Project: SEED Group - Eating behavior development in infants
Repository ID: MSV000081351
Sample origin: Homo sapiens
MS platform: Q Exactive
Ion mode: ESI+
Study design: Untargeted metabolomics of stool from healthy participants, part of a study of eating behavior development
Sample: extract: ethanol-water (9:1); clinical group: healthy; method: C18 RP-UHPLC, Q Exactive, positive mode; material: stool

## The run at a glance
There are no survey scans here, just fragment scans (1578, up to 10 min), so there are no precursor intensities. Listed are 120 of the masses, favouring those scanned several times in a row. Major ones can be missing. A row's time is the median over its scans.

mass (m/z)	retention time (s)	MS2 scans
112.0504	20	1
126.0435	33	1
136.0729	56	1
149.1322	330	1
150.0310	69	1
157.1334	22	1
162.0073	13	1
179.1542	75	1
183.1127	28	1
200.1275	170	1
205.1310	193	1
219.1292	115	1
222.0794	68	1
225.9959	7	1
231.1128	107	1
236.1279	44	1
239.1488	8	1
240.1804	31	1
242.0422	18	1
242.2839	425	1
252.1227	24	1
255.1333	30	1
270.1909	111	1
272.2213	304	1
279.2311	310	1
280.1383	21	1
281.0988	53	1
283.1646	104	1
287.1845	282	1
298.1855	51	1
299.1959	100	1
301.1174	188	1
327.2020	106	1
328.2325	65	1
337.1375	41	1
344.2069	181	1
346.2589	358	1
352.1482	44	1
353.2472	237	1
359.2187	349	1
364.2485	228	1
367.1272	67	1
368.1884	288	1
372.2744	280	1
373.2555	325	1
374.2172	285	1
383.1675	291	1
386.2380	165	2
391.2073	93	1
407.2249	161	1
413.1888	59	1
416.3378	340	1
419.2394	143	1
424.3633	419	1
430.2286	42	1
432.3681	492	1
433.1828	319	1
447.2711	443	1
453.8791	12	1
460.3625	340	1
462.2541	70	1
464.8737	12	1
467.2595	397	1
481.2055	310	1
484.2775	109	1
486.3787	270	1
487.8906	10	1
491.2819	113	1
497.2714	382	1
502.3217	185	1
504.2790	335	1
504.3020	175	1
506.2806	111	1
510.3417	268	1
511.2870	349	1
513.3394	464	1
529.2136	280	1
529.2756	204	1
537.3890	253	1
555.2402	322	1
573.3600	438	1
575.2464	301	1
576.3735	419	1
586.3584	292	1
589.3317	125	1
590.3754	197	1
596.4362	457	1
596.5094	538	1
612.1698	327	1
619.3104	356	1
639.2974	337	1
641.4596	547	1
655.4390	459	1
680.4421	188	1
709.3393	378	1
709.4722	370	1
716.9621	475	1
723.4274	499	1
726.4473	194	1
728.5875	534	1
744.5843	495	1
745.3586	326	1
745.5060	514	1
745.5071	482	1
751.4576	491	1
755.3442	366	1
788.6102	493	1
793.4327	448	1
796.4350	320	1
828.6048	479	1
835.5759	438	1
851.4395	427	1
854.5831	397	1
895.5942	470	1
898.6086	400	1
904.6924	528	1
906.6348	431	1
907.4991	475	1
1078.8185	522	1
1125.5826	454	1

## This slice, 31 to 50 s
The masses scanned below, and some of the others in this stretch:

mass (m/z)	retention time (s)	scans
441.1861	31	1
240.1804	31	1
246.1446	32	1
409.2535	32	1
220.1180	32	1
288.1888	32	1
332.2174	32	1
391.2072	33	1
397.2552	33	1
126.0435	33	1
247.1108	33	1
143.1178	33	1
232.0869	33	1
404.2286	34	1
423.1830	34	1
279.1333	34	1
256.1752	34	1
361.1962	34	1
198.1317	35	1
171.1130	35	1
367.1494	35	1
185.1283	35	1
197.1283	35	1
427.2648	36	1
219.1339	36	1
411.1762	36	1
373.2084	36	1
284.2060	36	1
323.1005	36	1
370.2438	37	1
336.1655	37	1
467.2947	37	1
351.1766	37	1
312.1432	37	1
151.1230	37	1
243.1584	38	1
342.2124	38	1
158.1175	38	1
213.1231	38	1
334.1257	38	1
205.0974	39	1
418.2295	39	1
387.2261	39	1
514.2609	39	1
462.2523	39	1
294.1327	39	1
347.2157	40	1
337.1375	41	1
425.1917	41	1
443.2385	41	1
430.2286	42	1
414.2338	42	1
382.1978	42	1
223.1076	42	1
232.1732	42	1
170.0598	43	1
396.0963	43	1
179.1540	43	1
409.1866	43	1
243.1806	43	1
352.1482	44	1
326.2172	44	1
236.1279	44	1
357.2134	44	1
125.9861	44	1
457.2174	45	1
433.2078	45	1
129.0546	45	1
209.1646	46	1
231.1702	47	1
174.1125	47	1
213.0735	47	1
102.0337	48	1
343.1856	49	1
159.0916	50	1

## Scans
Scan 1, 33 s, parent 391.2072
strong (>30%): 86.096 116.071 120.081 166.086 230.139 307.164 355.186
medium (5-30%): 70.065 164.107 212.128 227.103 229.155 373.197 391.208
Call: C17H31N2O8+; most likely C17H30N2O8 as [M+H]+. No structure assigned. Estimated probability 0.88. Class: Carboxylic acids and derivatives. This scan alone may not settle the call.
Peaks: 391.208 = C17H31N2O8+ precursor | 373.197 = C17H29N2O7+ | 355.186 = C17H27N2O6+ | 307.164 = C16H23N2O4+ | 230.139 = C11H20NO4+ | 229.155 = C11H21N2O3+ | 227.103 = C10H15N2O4+ | 212.128 = C11H18NO3+ | 166.086 = C9H12NO2+ | 164.107 = C10H14NO+ | 120.081 = C8H10N+ | 116.071 = C5H10NO2+ | 86.096 = C5H12N+ | 70.065 = C4H8N+

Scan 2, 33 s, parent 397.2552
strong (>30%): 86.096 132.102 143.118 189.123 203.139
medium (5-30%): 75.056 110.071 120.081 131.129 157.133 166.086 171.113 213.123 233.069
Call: Best ion formula, uncertain: C18H33N6O4+. This spectrum alone may not be enough to confirm it. Estimated probability 0.57.
Peaks: 213.123 = C10H17N2O3+ | 203.139 = C9H19N2O3+ | 189.123 = C8H17N2O3+ | 171.113 = C8H15N2O2+ | 166.086 = C9H12NO2+ | 157.133 = C8H17N2O+ | 143.118 = C7H15N2O+ | 132.102 = C6H14NO2+ | 131.129 = C5H15N4+ | 120.081 = C8H10N+ | 110.071 = C5H8N3+ | 86.096 = C5H12N+ | 75.056 = C2H7N2O+

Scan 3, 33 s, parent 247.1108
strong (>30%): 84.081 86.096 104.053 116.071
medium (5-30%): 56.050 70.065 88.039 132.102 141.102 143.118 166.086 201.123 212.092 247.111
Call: Tentatively Methionylproline, CSCCC(N)C(=O)N1CCCC1C(=O)O or a related isomer (C10H18N2O3S, [M+H]+). Estimated probability 0.66. Class: Carboxylic acids and derivatives.
Peaks: 247.111 = C10H19N2O3S+ precursor | 201.123 = C9H17N2O3+ | 166.086 = C9H12NO2+ | 143.118 = C7H15N2O+ | 141.102 = C7H13N2O+ | 132.102 = C6H14NO2+ | 116.071 = C5H10NO2+ | 104.053 = C4H10NS+ | 88.039 = C3H6NO2+ | 86.096 = C5H12N+ | 84.081 = C5H10N+ | 70.065 = C4H8N+ | 56.050 = C3H6N+

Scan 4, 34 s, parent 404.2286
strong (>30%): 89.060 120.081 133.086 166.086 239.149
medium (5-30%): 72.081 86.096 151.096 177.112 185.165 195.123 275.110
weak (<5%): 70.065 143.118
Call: Ranked ion formulas (unconfirmed): C19H34NO8+, score 0.37. Small ions: 120.081 C8H10N+, 89.060 C4H9O2+, 86.096 C5H12N+, 72.081 C4H10N+.

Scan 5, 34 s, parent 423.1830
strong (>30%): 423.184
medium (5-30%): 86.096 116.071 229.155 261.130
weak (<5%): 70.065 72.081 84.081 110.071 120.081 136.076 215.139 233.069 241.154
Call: Ranked ion formulas (unconfirmed): C14H27N6O9+, score 0.12. Losses from the precursor: C6H10O5 to 261.130. Small ions: 136.076 C8H10NO+, 120.081 C8H10N+, 116.071 C5H10NO2+, 110.071 C5H8N3+, 86.096 C5H12N+, 84.081 C5H10N+, 72.081 C4H10N+, 70.065 C4H8N+.

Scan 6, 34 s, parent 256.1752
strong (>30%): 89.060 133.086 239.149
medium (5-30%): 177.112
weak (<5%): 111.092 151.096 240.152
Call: Likely pentaethylene glycol, OCCOCCOCCOCCOCCO or a close isomer (C10H22O6, [M+NH4]+). Estimated probability 0.75. Class: Organooxygen compounds.
Possible structures for C10H22O6 [M+NH4]+ (probability): pentaethylene glycol, OCCOCCOCCOCCOCCO: 0.46 | something else: 0.54
Peaks: 239.149 = C10H23O6+ | 177.112 = C8H17O4+ | 151.096 = C6H15O4+ | 89.060 = C4H9O2+

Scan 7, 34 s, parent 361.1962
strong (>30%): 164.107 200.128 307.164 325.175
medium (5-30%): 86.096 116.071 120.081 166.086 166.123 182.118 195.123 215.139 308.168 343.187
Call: Best ion formula, uncertain: C16H29N2O7+. Estimated probability 0.56.
Peaks: 343.187 = C16H27N2O6+ | 325.175 = C16H25N2O5+ | 307.164 = C16H23N2O4+ | 215.139 = C10H19N2O3+ | 200.128 = C10H18NO3+ | 195.123 = C8H19O5+ | 182.118 = C10H16NO2+ | 166.123 = C10H16NO+ | 166.086 = C9H12NO2+ | 164.107 = C10H14NO+ | 120.081 = C8H10N+ | 116.071 = C5H10NO2+ | 86.096 = C5H12N+

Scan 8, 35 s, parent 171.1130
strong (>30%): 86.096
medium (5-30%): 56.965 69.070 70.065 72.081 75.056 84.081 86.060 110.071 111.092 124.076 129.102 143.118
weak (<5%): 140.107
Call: Composition C8H15N2O2+; not identified further. Estimated probability 1.00.
Peaks: 143.118 = C7H15N2O+ | 129.102 = C6H13N2O+ | 124.076 = C7H10NO+ | 111.092 = C6H11N2+ | 86.096 = C5H12N+ | 86.060 = C4H8NO+ | 84.081 = C5H10N+ | 75.056 = C2H7N2O+ | 72.081 = C4H10N+ | 70.065 = C4H8N+ | 69.070 = C5H9+

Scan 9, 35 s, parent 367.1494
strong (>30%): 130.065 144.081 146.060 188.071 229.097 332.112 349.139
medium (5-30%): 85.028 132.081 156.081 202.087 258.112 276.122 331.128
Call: Level 3: C17H22N2O7 | [M+H]+ | 1-beta-D-Glucopyranosyl-L-tryptophan or isomer | NC(Cc1cn(C2OC(CO)C(O)C(O)C2O)c2ccccc12)C(=O)O. Belongs to Nucleosides, nucleotides, and analogues / Nucleoside and nucleotide analogues.
Peaks: 332.112 = C17H18NO6+ | 276.122 = C15H18NO4+ | 258.112 = C15H16NO3+ | 229.097 = C13H13N2O2+ | 202.087 = C12H12NO2+ | 188.071 = C11H10NO2+ | 156.081 = C11H10N+ | 146.060 = C9H8NO+ | 144.081 = C10H10N+ | 132.081 = C9H10N+ | 130.065 = C9H8N+ | 85.028 = C4H5O2+

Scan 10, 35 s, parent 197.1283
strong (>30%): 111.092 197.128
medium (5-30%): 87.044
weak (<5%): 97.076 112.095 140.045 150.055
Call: Composition C10H17N2O2+; not identified further. Estimated probability 1.00.
Peaks: 197.128 = C10H17N2O2+ precursor | 111.092 = C6H11N2+ | 97.076 = C5H9N2+ | 87.044 = C4H7O2+

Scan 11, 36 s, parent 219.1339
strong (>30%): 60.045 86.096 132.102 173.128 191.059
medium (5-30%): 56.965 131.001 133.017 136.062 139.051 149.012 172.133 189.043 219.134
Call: C9H19N2O4+; most likely C9H18N2O4 as [M+H]+. No structure assigned. Estimated probability 0.94. Class: Carboxylic acids and derivatives.
Peaks: 219.134 = C9H19N2O4+ precursor | 173.128 = C8H17N2O2+ | 132.102 = C6H14NO2+ | 86.096 = C5H12N+ | 60.045 = C2H6NO+

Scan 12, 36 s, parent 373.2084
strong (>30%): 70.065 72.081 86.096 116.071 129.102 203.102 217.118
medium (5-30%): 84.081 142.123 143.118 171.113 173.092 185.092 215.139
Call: C16H29N4O6+; most likely C16H28N4O6 as [M+H]+. No structure assigned. Estimated probability 0.95.
Peaks: 217.118 = C9H17N2O4+ | 215.139 = C10H19N2O3+ | 203.102 = C8H15N2O4+ | 185.092 = C8H13N2O3+ | 173.092 = C7H13N2O3+ | 171.113 = C8H15N2O2+ | 143.118 = C7H15N2O+ | 142.123 = C8H16NO+ | 129.102 = C6H13N2O+ | 116.071 = C5H10NO2+ | 86.096 = C5H12N+ | 84.081 = C5H10N+ | 72.081 = C4H10N+ | 70.065 = C4H8N+

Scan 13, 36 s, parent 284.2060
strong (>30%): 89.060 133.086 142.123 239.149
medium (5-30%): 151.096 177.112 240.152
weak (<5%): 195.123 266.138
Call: Composition C12H30NO6+; not identified further. Estimated probability 0.98. Class: Organooxygen compounds.
Peaks: 239.149 = C10H23O6+ | 195.123 = C8H19O5+ | 151.096 = C6H15O4+ | 89.060 = C4H9O2+

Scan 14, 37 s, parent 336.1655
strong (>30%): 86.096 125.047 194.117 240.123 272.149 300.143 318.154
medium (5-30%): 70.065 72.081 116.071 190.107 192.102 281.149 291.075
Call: C14H26NO8+; most likely C14H25NO8 as [M+H]+. No structure assigned. Estimated probability 0.96. Class: Carboxylic acids and derivatives.
Peaks: 318.154 = C14H24NO7+ | 300.143 = C14H22NO6+ | 272.149 = C13H22NO5+ | 240.123 = C12H18NO4+ | 194.117 = C11H16NO2+ | 192.102 = C11H14NO2+ | 190.107 = C8H16NO4+ | 125.047 = C6H7NO2+• | 116.071 = C5H10NO2+ | 86.096 = C5H12N+ | 72.081 = C4H10N+ | 70.065 = C4H8N+

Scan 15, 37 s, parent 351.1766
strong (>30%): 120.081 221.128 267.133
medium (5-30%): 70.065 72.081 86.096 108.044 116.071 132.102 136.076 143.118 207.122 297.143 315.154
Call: C14H27N2O8+; most likely C14H26N2O8 as [M+H]+. No structure assigned. Estimated probability 0.90. Class: Carboxylic acids and derivatives.
Peaks: 315.154 = C14H23N2O6+ | 297.143 = C14H21N2O5+ | 267.133 = C13H19N2O4+ | 221.128 = C12H17N2O2+ | 207.122 = C9H19O5+ | 143.118 = C7H15N2O+ | 136.076 = C8H10NO+ | 132.102 = C6H14NO2+ | 120.081 = C8H10N+ | 116.071 = C5H10NO2+ | 108.044 = C6H6NO+ | 86.096 = C5H12N+ | 72.081 = C4H10N+ | 70.065 = C4H8N+

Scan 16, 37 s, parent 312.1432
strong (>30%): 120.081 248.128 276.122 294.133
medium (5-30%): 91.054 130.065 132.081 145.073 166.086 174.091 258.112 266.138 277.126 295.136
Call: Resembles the [M+H]+ spectrum of a known compound (O=CC(NC(Cc1ccccc1)C(=O)O)C(O)C(O)C(O)CO, m/z 328.1391); the precursor differs by -O. Ion C15H22NO6+, neutral C15H21NO6. The formula is firmer than the structure.
Peaks: 294.133 = C15H20NO5+ | 276.122 = C15H18NO4+ | 266.138 = C14H20NO4+ | 258.112 = C15H16NO3+ | 248.128 = C14H18NO3+ | 174.091 = C11H12NO+ | 166.086 = C9H12NO2+ | 132.081 = C9H10N+ | 130.065 = C9H8N+ | 120.081 = C8H10N+ | 91.054 = C7H7+

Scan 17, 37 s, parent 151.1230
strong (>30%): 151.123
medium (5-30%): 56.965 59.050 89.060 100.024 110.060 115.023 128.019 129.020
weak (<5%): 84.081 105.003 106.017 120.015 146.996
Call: Best ion formula, uncertain: C9H15N2+. This scan alone may not settle the call.

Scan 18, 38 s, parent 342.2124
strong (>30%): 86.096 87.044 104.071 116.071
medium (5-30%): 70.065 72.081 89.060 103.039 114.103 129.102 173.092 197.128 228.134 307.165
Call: Best ion formula, uncertain: C14H32NO8+. This scan alone may not settle the call. Estimated probability 0.72.
Peaks: 103.039 = C4H7O3+ | 89.060 = C4H9O2+ | 87.044 = C4H7O2+

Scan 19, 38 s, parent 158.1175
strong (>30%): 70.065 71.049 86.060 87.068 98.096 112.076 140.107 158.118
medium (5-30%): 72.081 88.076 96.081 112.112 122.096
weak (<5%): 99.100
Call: C8H16NO2+; most likely C8H15NO2 as [M+H]+. No structure assigned. Estimated probability 0.75.
Peaks: 158.118 = C8H16NO2+ precursor | 140.107 = C8H14NO+ | 122.096 = C8H12N+ | 112.112 = C7H14N+ | 112.076 = C6H10NO+ | 98.096 = C6H12N+ | 96.081 = C6H10N+ | 88.076 = C4H10NO+ | 86.060 = C4H8NO+ | 72.081 = C4H10N+ | 71.049 = C4H7O+ | 70.065 = C4H8N+

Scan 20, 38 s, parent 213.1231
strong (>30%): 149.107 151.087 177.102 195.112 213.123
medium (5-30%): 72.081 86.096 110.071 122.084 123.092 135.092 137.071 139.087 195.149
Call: C10H17N2O3+; most likely C10H16N2O3 as [M+H]+. No structure assigned. Estimated probability 0.99.
Peaks: 213.123 = C10H17N2O3+ precursor | 195.112 = C10H15N2O2+ | 177.102 = C10H13N2O+ | 151.087 = C8H11N2O+ | 149.107 = C9H13N2+ | 139.087 = C7H11N2O+ | 137.071 = C7H9N2O+ | 135.092 = C8H11N2+ | 123.092 = C7H11N2+ | 86.096 = C5H12N+ | 72.081 = C4H10N+

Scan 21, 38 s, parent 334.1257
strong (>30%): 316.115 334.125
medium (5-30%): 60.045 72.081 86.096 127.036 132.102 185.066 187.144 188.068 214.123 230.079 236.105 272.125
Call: Elutes with scan 16, and the two masses fit one molecule, C15H21NO6, as [M+H]+ there and [M+Na]+ here. So this ion is probably C15H21NNaO6+.
Peaks: 334.125 = C15H21NNaO6+ precursor | 316.115 = C15H19NNaO5+ | 272.125 = C14H19NNaO3+ | 230.079 = C11H13NNaO3+ | 214.123 = C14H16NO+ | 188.068 = C9H11NNaO2+ | 132.102 = C6H14NO2+ | 127.036 = C4H8NaO3+ | 86.096 = C5H12N+ | 72.081 = C4H10N+ | 60.045 = C2H6NO+

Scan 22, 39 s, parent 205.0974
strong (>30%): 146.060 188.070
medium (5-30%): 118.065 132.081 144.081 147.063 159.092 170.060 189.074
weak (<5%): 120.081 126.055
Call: Putatively Tryptophan (C11H12N2O2, [M+H]+): NC(Cc1c[nH]c2ccccc12)C(=O)O The isomer O=C(O)CNCc1c[nH]c2ccccc12 fits about as well. Compound class: Organoheterocyclic compounds > Indoles and derivatives.
Peaks: 188.070 = C11H10NO2+ | 170.060 = C11H8NO+ | 159.092 = C10H11N2+ | 146.060 = C9H8NO+ | 144.081 = C10H10N+ | 132.081 = C9H10N+ | 118.065 = C8H8N+

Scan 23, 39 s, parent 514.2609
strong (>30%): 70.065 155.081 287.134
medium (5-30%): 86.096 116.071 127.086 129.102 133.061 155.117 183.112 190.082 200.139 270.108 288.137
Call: C21H36N7O8+; most likely C21H35N7O8 as [M+H]+. No structure assigned. Estimated probability 0.99. Class: Polypeptides.
Peaks: 287.134 = C11H19N4O5+ | 270.108 = C11H16N3O5+ | 200.139 = C9H18N3O2+ | 190.082 = C6H12N3O4+ | 183.112 = C9H15N2O2+ | 155.117 = C8H15N2O+ | 155.081 = C7H11N2O2+ | 133.061 = C4H9N2O3+ | 129.102 = C6H13N2O+ | 127.086 = C6H11N2O+ | 116.071 = C5H10NO2+ | 86.096 = C5H12N+ | 70.065 = C4H8N+

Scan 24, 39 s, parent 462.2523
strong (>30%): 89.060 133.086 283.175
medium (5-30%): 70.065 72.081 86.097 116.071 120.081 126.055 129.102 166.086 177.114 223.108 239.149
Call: Composition C18H40NO12+; not identified further. Estimated probability 0.99. Class: Organooxygen compounds.
Peaks: 283.175 = C12H27O7+ | 239.149 = C10H23O6+ | 177.114 = C11H15NO+• | 166.086 = C9H12NO2+ | 89.060 = C4H9O2+

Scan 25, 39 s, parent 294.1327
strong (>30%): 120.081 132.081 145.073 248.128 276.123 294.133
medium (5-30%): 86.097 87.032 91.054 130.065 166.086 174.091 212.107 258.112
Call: Elutes with scan 16, and together they fit one molecule, C15H21NO6, as [M+H]+ there and [M+H-H2O]+ here. The ion is then C15H20NO5+.
Peaks: 294.133 = C15H20NO5+ precursor | 276.123 = C15H18NO4+ | 258.112 = C15H16NO3+ | 248.128 = C14H18NO3+ | 212.107 = C14H14NO+ | 174.091 = C11H12NO+ | 166.086 = C9H12NO2+ | 132.081 = C9H10N+ | 130.065 = C9H8N+ | 120.081 = C8H10N+ | 91.054 = C7H7+ | 86.097 = C5H12N+

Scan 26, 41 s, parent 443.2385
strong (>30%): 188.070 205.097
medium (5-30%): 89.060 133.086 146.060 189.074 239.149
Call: Ranked ion formulas (unconfirmed): C21H35N2O8+, score 0.58. Under C21H35N2O8+: fragments: 239.149 C10H23O6+, 205.097 C11H13N2O2+, 188.070 C11H10NO2+, 146.060 C9H8NO+, 89.060 C4H9O2+.

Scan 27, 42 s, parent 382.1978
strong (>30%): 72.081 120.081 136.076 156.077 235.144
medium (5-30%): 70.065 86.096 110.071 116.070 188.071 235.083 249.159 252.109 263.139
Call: C18H28N3O6+; most likely C18H27N3O6 as [M+H]+. No structure assigned. Estimated probability 0.97.
Peaks: 263.139 = C14H19N2O3+ | 249.159 = C14H21N2O2+ | 235.144 = C13H19N2O2+ | 188.071 = C11H10NO2+ | 156.077 = C6H10N3O2+ | 136.076 = C8H10NO+ | 120.081 = C8H10N+ | 116.070 = C5H10NO2+ | 110.071 = C5H8N3+ | 86.096 = C5H12N+ | 72.081 = C4H10N+ | 70.065 = C4H8N+

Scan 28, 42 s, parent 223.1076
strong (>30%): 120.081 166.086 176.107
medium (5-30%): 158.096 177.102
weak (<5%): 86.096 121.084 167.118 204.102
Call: [M+H]+ of C11H14N2O3. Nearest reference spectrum Glycyl-L-phenylalanine, NCC(=O)NC(Cc1ccccc1)C(=O)O; the fit is partial, so an isomer is as likely. Belongs to Organic acids and derivatives / Carboxylic acids and derivatives.
Peaks: 177.102 = C10H13N2O+ | 166.086 = C9H12NO2+ | 120.081 = C8H10N+

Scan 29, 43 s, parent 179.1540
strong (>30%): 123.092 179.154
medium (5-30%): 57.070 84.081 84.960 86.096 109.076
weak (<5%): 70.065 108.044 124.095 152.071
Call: Composition C11H19N2+; not identified further. Estimated probability 1.00.
Peaks: 179.154 = C11H19N2+ precursor | 123.092 = C7H11N2+ | 109.076 = C6H9N2+ | 86.096 = C5H12N+ | 84.081 = C5H10N+ | 57.070 = C4H9+

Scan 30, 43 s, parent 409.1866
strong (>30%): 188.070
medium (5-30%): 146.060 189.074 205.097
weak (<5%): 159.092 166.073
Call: Elutes with scan 22, and the two masses fit one molecule, C11H12N2O2, as [M+H]+ there and [2M+H]+ here. So this ion is probably C22H25N4O4+.
Peaks: 205.097 = C11H13N2O2+ | 188.070 = C11H10NO2+ | 146.060 = C9H8NO+

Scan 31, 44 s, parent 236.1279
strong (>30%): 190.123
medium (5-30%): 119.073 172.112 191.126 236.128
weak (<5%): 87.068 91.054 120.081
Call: C13H18NO3+; most likely C13H17NO3 as [M+H]+. No structure assigned. Estimated probability 1.00. Class: Carboxylic acids and derivatives.
Possible structures for C13H17NO3 [M+H]+ (probability): CC(=O)C(C)NC(Cc1ccccc1)C(=O)O (in silico): 0.19 | something else: 0.81
Peaks: 236.128 = C13H18NO3+ precursor | 190.123 = C12H16NO+ | 172.112 = C12H14N+ | 119.073 = C8H9N+•

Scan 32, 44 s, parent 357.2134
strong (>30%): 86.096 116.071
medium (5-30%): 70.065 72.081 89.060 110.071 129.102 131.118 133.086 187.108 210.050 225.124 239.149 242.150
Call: C16H29N4O5+; most likely C16H28N4O5 as [M+H]+. No structure assigned. Estimated probability 0.93. Class: Carboxylic acids and derivatives.
Peaks: 242.150 = C11H20N3O3+ | 239.149 = C11H19N4O2+ | 225.124 = C11H17N2O3+ | 187.108 = C8H15N2O3+ | 131.118 = C6H15N2O+ | 129.102 = C6H13N2O+ | 116.071 = C5H10NO2+ | 110.071 = C5H8N3+ | 89.060 = C4H9O2+ | 86.096 = C5H12N+ | 72.081 = C4H10N+ | 70.065 = C4H8N+

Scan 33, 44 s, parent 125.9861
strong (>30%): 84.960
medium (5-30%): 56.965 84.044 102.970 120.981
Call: Likely calcium adduct ion: CaC3H4NO2+. Estimated probability 0.65.

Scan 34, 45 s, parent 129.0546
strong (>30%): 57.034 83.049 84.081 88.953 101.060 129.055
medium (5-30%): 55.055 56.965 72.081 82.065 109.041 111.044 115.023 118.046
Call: Losses from the precursor: H2O to 111.044, CO to 101.060, CH2O2 to 83.049, C2H2O3 to 55.055. Small ions: 111.044 C6H7O2+, 101.060 C5H9O2+, 83.049 C5H7O+, 57.034 C3H5O+, 55.055 C4H7+.

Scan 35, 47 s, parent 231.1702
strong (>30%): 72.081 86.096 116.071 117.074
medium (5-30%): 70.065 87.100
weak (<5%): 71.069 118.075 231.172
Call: C11H23N2O3+; most likely C11H22N2O3 as [M+H]+. No structure assigned. Estimated probability 0.99. Class: Carboxylic acids and derivatives.
Peaks: 231.172 = C11H23N2O3+ precursor | 116.071 = C5H10NO2+ | 86.096 = C5H12N+ | 72.081 = C4H10N+ | 70.065 = C4H8N+

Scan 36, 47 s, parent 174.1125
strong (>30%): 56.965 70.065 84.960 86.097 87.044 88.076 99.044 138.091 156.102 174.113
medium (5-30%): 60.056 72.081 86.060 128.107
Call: C8H16NO3+; most likely C8H15NO3 as [M+H]+. No structure assigned. Estimated probability 0.78.
Peaks: 174.113 = C8H16NO3+ precursor | 156.102 = C8H14NO2+ | 138.091 = C8H12NO+ | 128.107 = C7H14NO+ | 99.044 = C5H7O2+ | 88.076 = C4H10NO+ | 87.044 = C4H7O2+ | 86.097 = C5H12N+ | 86.060 = C4H8NO+ | 72.081 = C4H10N+ | 70.065 = C4H8N+

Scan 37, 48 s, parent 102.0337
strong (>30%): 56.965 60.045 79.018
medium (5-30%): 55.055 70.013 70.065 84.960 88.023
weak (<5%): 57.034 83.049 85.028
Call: Not annotated.

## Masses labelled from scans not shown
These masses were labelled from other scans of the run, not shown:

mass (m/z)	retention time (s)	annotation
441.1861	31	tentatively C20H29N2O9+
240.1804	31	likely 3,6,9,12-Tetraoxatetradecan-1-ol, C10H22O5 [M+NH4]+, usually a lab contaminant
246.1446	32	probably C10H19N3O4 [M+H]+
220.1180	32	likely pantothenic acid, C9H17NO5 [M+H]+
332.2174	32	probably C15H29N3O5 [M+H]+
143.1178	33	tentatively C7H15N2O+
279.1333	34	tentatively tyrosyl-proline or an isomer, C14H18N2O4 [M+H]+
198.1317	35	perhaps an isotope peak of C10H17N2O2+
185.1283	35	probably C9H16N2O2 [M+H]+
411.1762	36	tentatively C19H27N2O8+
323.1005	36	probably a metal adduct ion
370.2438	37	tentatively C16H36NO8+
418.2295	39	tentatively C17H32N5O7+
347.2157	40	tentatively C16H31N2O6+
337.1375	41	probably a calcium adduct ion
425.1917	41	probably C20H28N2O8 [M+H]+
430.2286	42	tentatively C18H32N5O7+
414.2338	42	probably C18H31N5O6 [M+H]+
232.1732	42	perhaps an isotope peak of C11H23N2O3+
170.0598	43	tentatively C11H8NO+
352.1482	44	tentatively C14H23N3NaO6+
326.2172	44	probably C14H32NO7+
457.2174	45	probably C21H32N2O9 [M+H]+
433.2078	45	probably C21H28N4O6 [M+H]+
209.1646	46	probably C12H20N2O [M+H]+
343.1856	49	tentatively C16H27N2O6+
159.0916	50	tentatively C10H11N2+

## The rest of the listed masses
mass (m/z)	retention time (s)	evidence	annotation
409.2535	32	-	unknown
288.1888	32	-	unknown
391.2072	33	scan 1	probably C17H30N2O8 [M+H]+
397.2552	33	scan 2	tentatively C18H33N6O4+
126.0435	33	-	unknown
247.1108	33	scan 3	tentatively Methionylproline or an isomer, C10H18N2O3S [M+H]+
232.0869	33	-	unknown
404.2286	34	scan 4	unknown
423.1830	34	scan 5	unknown
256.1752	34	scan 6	likely pentaethylene glycol or an isomer, C10H22O6 [M+NH4]+, usually a lab contaminant
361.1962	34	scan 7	tentatively C16H29N2O7+
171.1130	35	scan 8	C8H15N2O2+
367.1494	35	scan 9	tentatively 1-beta-D-Glucopyranosyl-L-tryptophan or an isomer, C17H22N2O7 [M+H]+
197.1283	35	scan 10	C10H17N2O2+
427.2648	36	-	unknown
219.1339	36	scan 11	probably C9H18N2O4 [M+H]+
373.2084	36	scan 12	probably C16H28N4O6 [M+H]+
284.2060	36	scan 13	C12H30NO6+
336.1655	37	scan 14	probably C14H25NO8 [M+H]+
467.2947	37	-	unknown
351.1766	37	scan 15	probably C14H26N2O8 [M+H]+
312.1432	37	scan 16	probably C15H21NO6 [M+H]+
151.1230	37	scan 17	tentatively C9H15N2+
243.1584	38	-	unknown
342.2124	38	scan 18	tentatively C14H32NO8+
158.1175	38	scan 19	probably C8H15NO2 [M+H]+
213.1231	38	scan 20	probably C10H16N2O3 [M+H]+
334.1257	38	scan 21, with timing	probably [M+Na]+ of the molecule that gives 312.1432 (C15H21NO6)
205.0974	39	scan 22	putatively Tryptophan or an isomer, C11H12N2O2 [M+H]+
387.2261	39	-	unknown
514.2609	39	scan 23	probably C21H35N7O8 [M+H]+
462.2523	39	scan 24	C18H40NO12+
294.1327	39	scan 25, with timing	probably [M+H-H2O]+ of the molecule that gives 312.1432 (C15H21NO6)
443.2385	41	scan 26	unknown
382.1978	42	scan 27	probably C18H27N3O6 [M+H]+
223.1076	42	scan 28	tentatively Glycyl-L-phenylalanine or an isomer, C11H14N2O3 [M+H]+
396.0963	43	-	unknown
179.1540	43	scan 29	C11H19N2+
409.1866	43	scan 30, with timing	probably [2M+H]+ of the molecule that gives 205.0974 (putatively Tryptophan or an isomer)
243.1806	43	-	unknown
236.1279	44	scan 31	probably C13H17NO3 [M+H]+
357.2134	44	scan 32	probably C16H28N4O5 [M+H]+
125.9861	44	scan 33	probably a calcium adduct ion
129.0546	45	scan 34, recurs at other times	unknown (perhaps background, or a peak's tail)
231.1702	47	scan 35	probably C11H22N2O3 [M+H]+
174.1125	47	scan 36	probably C8H15NO3 [M+H]+
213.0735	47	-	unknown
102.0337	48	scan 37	unknown

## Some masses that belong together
- At 37 s, 3 masses probably come from one molecule, C15H21NO6: 312.1432 [M+H]+, 334.1257 [M+Na]+ and 294.1327 [M+H-H2O]+.
- At 39 s, 2 masses probably come from one molecule, putatively Tryptophan or an isomer (C11H12N2O2): 205.0974 [M+H]+ and 409.1866 [2M+H]+.